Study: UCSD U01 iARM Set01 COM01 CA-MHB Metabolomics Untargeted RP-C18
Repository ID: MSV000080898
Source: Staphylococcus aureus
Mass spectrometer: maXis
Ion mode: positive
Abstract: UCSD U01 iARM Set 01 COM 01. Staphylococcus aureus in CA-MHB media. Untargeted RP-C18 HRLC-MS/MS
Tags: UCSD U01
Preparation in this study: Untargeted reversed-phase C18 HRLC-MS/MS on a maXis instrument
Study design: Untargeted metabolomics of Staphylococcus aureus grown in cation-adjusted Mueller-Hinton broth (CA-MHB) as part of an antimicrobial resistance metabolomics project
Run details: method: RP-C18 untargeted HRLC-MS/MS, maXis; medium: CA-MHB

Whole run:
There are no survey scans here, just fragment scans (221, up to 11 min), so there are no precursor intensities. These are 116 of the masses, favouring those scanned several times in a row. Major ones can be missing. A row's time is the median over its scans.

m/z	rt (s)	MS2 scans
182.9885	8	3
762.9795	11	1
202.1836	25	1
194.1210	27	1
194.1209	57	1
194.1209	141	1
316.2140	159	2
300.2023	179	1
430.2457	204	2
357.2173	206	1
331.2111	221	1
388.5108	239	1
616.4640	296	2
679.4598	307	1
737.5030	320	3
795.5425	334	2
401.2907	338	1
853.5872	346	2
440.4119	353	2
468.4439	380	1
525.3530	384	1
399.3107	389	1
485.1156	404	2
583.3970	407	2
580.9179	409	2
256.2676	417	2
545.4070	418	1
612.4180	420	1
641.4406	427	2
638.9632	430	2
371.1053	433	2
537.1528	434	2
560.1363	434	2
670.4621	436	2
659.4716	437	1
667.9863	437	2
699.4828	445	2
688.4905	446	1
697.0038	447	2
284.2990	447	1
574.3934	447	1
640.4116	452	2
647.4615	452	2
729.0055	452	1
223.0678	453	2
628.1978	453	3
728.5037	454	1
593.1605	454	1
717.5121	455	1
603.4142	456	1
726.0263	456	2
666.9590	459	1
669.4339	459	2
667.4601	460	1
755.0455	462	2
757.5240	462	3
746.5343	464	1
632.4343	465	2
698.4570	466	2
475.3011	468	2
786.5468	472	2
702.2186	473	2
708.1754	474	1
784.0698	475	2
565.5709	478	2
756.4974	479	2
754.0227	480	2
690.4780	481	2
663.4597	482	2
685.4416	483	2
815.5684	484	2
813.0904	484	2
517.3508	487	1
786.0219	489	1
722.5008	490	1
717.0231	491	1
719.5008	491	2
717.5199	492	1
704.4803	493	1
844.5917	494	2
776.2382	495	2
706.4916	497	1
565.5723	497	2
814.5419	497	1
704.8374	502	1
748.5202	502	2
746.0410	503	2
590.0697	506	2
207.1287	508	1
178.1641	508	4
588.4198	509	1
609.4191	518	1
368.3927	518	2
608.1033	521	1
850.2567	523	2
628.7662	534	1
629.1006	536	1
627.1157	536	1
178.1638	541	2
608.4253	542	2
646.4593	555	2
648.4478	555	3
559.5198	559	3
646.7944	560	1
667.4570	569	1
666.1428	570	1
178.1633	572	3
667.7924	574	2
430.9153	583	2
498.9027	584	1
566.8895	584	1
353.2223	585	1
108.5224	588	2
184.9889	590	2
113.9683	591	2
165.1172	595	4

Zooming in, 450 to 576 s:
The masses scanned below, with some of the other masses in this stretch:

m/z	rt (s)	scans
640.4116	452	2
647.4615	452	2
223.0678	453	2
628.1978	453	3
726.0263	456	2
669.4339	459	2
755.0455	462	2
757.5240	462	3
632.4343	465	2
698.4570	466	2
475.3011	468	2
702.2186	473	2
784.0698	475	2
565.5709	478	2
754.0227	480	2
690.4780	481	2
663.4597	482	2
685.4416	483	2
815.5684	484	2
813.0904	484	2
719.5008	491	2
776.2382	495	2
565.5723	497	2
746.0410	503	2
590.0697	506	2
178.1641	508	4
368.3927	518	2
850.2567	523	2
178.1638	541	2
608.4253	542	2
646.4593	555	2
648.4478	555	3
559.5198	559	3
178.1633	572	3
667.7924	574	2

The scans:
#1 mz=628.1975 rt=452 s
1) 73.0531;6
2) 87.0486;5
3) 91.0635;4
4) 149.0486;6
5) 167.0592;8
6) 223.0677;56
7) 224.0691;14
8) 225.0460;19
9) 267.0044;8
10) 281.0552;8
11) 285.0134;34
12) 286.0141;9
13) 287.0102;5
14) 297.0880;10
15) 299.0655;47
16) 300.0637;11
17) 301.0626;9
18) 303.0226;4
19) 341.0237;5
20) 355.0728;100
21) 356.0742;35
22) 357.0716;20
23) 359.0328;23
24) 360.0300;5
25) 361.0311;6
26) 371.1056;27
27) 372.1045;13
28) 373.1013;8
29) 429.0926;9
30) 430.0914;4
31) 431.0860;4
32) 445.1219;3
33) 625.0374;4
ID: Reads as siloxane background ion. Confidence 0.95.

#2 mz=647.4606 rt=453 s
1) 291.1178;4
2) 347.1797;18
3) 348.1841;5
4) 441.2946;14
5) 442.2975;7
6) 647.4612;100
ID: C42H64O3P+; most likely C42H63O3P as [M+H]+. No structure assigned. Confidence 0.78. Likely class: Benzene and substituted derivatives. This scan alone may not settle the call.
Structure candidates for C42H63O3P [M+H]+, most likely first:
  Irgafos 168, CC(C)(C)c1ccc(OP(Oc2ccc(C(C)(C)C)cc2C(C)(C)C)Oc2ccc(C(C)(C)C)cc2C(C)(C)C)c(C(C)(C)C)c1: 30%
  tris(2,6-ditert-butylphenyl) phosphite, CC(C)(C)c1cccc(C(C)(C)C)c1OP(Oc1c(C(C)(C)C)cccc1C(C)(C)C)Oc1c(C(C)(C)C)cccc1C(C)(C)C: 6%
  CC(C)C(c1ccccc1)(C(C)(C)C)P(=O)(Oc1ccc(C(C)(C)C)cc1C(C)(C)C)Oc1ccc(C(C)(C)C)cc1C(C)(C)C: 3%
  other: 61%
Peak formulas, by exact mass:
  m/z 291.1178 C23H15+
  m/z 647.4612 C42H64O3P+ (precursor)

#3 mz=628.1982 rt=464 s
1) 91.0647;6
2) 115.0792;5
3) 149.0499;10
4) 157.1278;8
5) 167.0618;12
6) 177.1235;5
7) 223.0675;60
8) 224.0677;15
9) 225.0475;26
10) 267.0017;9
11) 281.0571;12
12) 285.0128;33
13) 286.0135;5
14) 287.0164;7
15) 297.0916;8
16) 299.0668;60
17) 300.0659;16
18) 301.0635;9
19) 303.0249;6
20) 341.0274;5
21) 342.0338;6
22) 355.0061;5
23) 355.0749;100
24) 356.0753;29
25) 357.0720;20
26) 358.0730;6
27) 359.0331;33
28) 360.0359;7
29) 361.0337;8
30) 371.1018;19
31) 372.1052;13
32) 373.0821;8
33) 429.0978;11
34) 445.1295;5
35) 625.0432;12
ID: Reads as siloxane background ion. Confidence 0.95.

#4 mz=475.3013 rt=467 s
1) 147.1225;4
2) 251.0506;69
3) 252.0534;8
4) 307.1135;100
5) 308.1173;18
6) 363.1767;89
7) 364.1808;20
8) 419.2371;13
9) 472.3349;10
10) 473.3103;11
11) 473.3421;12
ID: C28H44O4P+; most likely C28H43O4P as [M+H]+. No structure assigned. Some main peaks are unassigned, so the spectrum may be mixed.

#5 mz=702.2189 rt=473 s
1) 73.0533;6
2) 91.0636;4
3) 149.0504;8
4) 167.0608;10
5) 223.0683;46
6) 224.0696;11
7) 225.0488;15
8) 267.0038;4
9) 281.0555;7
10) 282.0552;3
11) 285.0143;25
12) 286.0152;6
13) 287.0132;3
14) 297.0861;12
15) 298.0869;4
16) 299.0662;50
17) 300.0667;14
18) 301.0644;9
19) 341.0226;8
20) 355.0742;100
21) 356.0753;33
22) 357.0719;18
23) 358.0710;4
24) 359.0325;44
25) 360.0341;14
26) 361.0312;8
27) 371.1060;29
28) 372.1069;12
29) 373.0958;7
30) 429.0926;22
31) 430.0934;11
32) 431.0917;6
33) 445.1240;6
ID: Reads as siloxane background ion. Confidence 0.95.

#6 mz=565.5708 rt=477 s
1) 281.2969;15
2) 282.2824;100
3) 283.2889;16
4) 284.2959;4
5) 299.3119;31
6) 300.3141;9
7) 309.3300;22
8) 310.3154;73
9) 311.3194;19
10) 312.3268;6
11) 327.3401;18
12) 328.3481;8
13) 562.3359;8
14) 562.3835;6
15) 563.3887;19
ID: Ion formula probably C36H73N2O2+. This spectrum alone may not be enough to confirm it. Some main peaks are unassigned, so the spectrum may be mixed.

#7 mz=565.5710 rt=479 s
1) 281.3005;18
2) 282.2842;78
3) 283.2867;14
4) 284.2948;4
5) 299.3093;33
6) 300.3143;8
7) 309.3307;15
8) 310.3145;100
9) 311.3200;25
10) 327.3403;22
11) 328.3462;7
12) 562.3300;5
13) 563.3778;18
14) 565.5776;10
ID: Ion formula probably C36H73N2O2+. This spectrum alone may not be enough to confirm it. Some main peaks are unassigned, so the spectrum may be mixed.

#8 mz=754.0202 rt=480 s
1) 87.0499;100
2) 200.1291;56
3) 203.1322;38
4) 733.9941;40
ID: Ion formula probably C36H21BrNO13+.

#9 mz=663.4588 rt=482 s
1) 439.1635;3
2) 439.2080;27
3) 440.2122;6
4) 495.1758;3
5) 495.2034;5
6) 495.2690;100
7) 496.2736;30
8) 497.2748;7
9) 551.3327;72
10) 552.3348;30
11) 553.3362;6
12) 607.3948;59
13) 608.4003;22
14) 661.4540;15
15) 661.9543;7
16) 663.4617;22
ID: C42H63O4P, seen as [M+H]+. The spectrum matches Tris(2,4-di-tert-butylphenyl)phosphate, CC(C)(C)c1ccc(OP(=O)(Oc2ccc(C(C)(C)C)cc2C(C)(C)C)Oc2ccc(C(C)(C)C)cc2C(C)(C)C)c(C(C)(C)C)c1 (MSI level 2). Class: Organic phosphoric acids and derivatives.
Peak formulas, by exact mass:
  m/z 495.2690 C30H40O4P+ (loss of C12H24)
  m/z 551.3327 C34H48O4P+ (loss of C8H16)
  m/z 607.3948 C38H56O4P+ (loss of C4H8)
  m/z 663.4617 C42H64O4P+ (precursor)

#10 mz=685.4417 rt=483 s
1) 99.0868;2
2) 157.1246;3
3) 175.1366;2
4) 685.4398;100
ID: Comes out with scan 9, and together they fit one molecule, C42H63O4P, as [M+H]+ there and [M+Na]+ here. That would make the ion C42H63NaO4P+.

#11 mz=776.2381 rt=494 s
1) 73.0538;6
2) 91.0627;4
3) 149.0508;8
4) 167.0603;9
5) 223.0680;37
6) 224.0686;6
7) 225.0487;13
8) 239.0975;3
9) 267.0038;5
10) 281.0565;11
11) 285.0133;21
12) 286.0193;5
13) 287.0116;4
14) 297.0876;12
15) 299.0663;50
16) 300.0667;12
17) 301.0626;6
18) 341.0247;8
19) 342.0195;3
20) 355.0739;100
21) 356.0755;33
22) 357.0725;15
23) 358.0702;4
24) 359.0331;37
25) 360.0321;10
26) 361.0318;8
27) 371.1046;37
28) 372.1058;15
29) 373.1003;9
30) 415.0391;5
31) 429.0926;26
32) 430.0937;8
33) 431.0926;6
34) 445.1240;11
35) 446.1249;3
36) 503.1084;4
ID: Reads as siloxane background ion. Confidence 0.95.

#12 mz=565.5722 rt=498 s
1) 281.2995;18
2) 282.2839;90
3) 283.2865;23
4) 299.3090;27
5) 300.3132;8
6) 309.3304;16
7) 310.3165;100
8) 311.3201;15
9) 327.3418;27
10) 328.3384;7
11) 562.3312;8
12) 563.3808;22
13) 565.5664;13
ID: Ion formula probably C36H73N2O2+. This scan alone may not settle the call. Some main peaks are unassigned, so the spectrum may be mixed.

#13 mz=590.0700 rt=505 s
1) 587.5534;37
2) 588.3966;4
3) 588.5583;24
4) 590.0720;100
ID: Reads as inorganic or metal-containing ion. This scan alone may not settle the call. Confidence 0.78.

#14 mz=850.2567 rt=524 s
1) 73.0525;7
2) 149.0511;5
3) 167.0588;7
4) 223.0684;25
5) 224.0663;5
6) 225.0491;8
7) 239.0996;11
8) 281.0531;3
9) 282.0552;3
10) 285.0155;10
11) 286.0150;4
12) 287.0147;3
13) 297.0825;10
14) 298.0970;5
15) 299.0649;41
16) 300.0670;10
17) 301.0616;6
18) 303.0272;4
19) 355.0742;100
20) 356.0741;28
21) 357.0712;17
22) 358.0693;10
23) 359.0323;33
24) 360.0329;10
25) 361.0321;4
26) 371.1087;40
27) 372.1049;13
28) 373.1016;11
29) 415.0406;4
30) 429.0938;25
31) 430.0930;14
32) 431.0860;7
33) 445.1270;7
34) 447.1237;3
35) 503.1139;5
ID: Reads as siloxane background ion. Confidence 0.95.

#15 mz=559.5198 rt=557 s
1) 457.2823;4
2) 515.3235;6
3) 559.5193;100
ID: Ion formula probably C34H68N2NaO2+. Another ion of the same compound would help confirm this.

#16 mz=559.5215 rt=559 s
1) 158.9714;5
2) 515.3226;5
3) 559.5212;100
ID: Ion formula probably C34H68N2NaO2+. Another ion of the same compound would help confirm this.

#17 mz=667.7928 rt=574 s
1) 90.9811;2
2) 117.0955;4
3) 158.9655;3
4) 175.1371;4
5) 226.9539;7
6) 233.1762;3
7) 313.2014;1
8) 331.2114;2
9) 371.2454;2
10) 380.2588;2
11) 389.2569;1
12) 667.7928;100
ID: Reads as inorganic or metal-containing ion. This scan alone may not settle the call. Confidence 0.52.

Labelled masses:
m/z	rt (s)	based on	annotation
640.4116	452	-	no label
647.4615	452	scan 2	probably C42H63O3P [M+H]+
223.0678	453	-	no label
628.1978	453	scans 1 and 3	probably a siloxane background ion
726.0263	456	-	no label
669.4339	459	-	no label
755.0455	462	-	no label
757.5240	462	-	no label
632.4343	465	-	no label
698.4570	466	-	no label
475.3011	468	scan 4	probably C28H43O4P [M+H]+ (the spectrum may be mixed)
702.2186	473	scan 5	probably a siloxane background ion
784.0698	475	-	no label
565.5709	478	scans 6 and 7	tentatively C36H73N2O2+ (the spectrum may be mixed)
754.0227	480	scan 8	tentatively C36H21BrNO13+
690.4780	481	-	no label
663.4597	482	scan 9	putatively Tris(2,4-di-tert-butylphenyl)phosphate, C42H63O4P [M+H]+, usually a lab contaminant
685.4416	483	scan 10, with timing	probably [M+Na]+ of the molecule that gives 663.4597 (putatively Tris(2,4-di-tert-butylphenyl)phosphate), usually a lab contaminant
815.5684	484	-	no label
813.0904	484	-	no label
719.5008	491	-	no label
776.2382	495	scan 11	probably a siloxane background ion
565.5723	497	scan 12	tentatively C36H73N2O2+ (the spectrum may be mixed)
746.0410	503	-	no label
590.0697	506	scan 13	probably an inorganic or metal-containing ion
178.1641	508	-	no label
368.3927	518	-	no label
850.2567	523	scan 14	probably a siloxane background ion
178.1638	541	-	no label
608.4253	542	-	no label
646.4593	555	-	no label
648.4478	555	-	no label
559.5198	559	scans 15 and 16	tentatively C34H68N2NaO2+
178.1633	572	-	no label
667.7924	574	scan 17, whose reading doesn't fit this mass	no label

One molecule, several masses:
- At 482 s, 2 masses probably come from one molecule, putatively Tris(2,4-di-tert-butylphenyl)phosphate (C42H63O4P), usually a lab contaminant: 663.4597 [M+H]+ and 685.4416 [M+Na]+.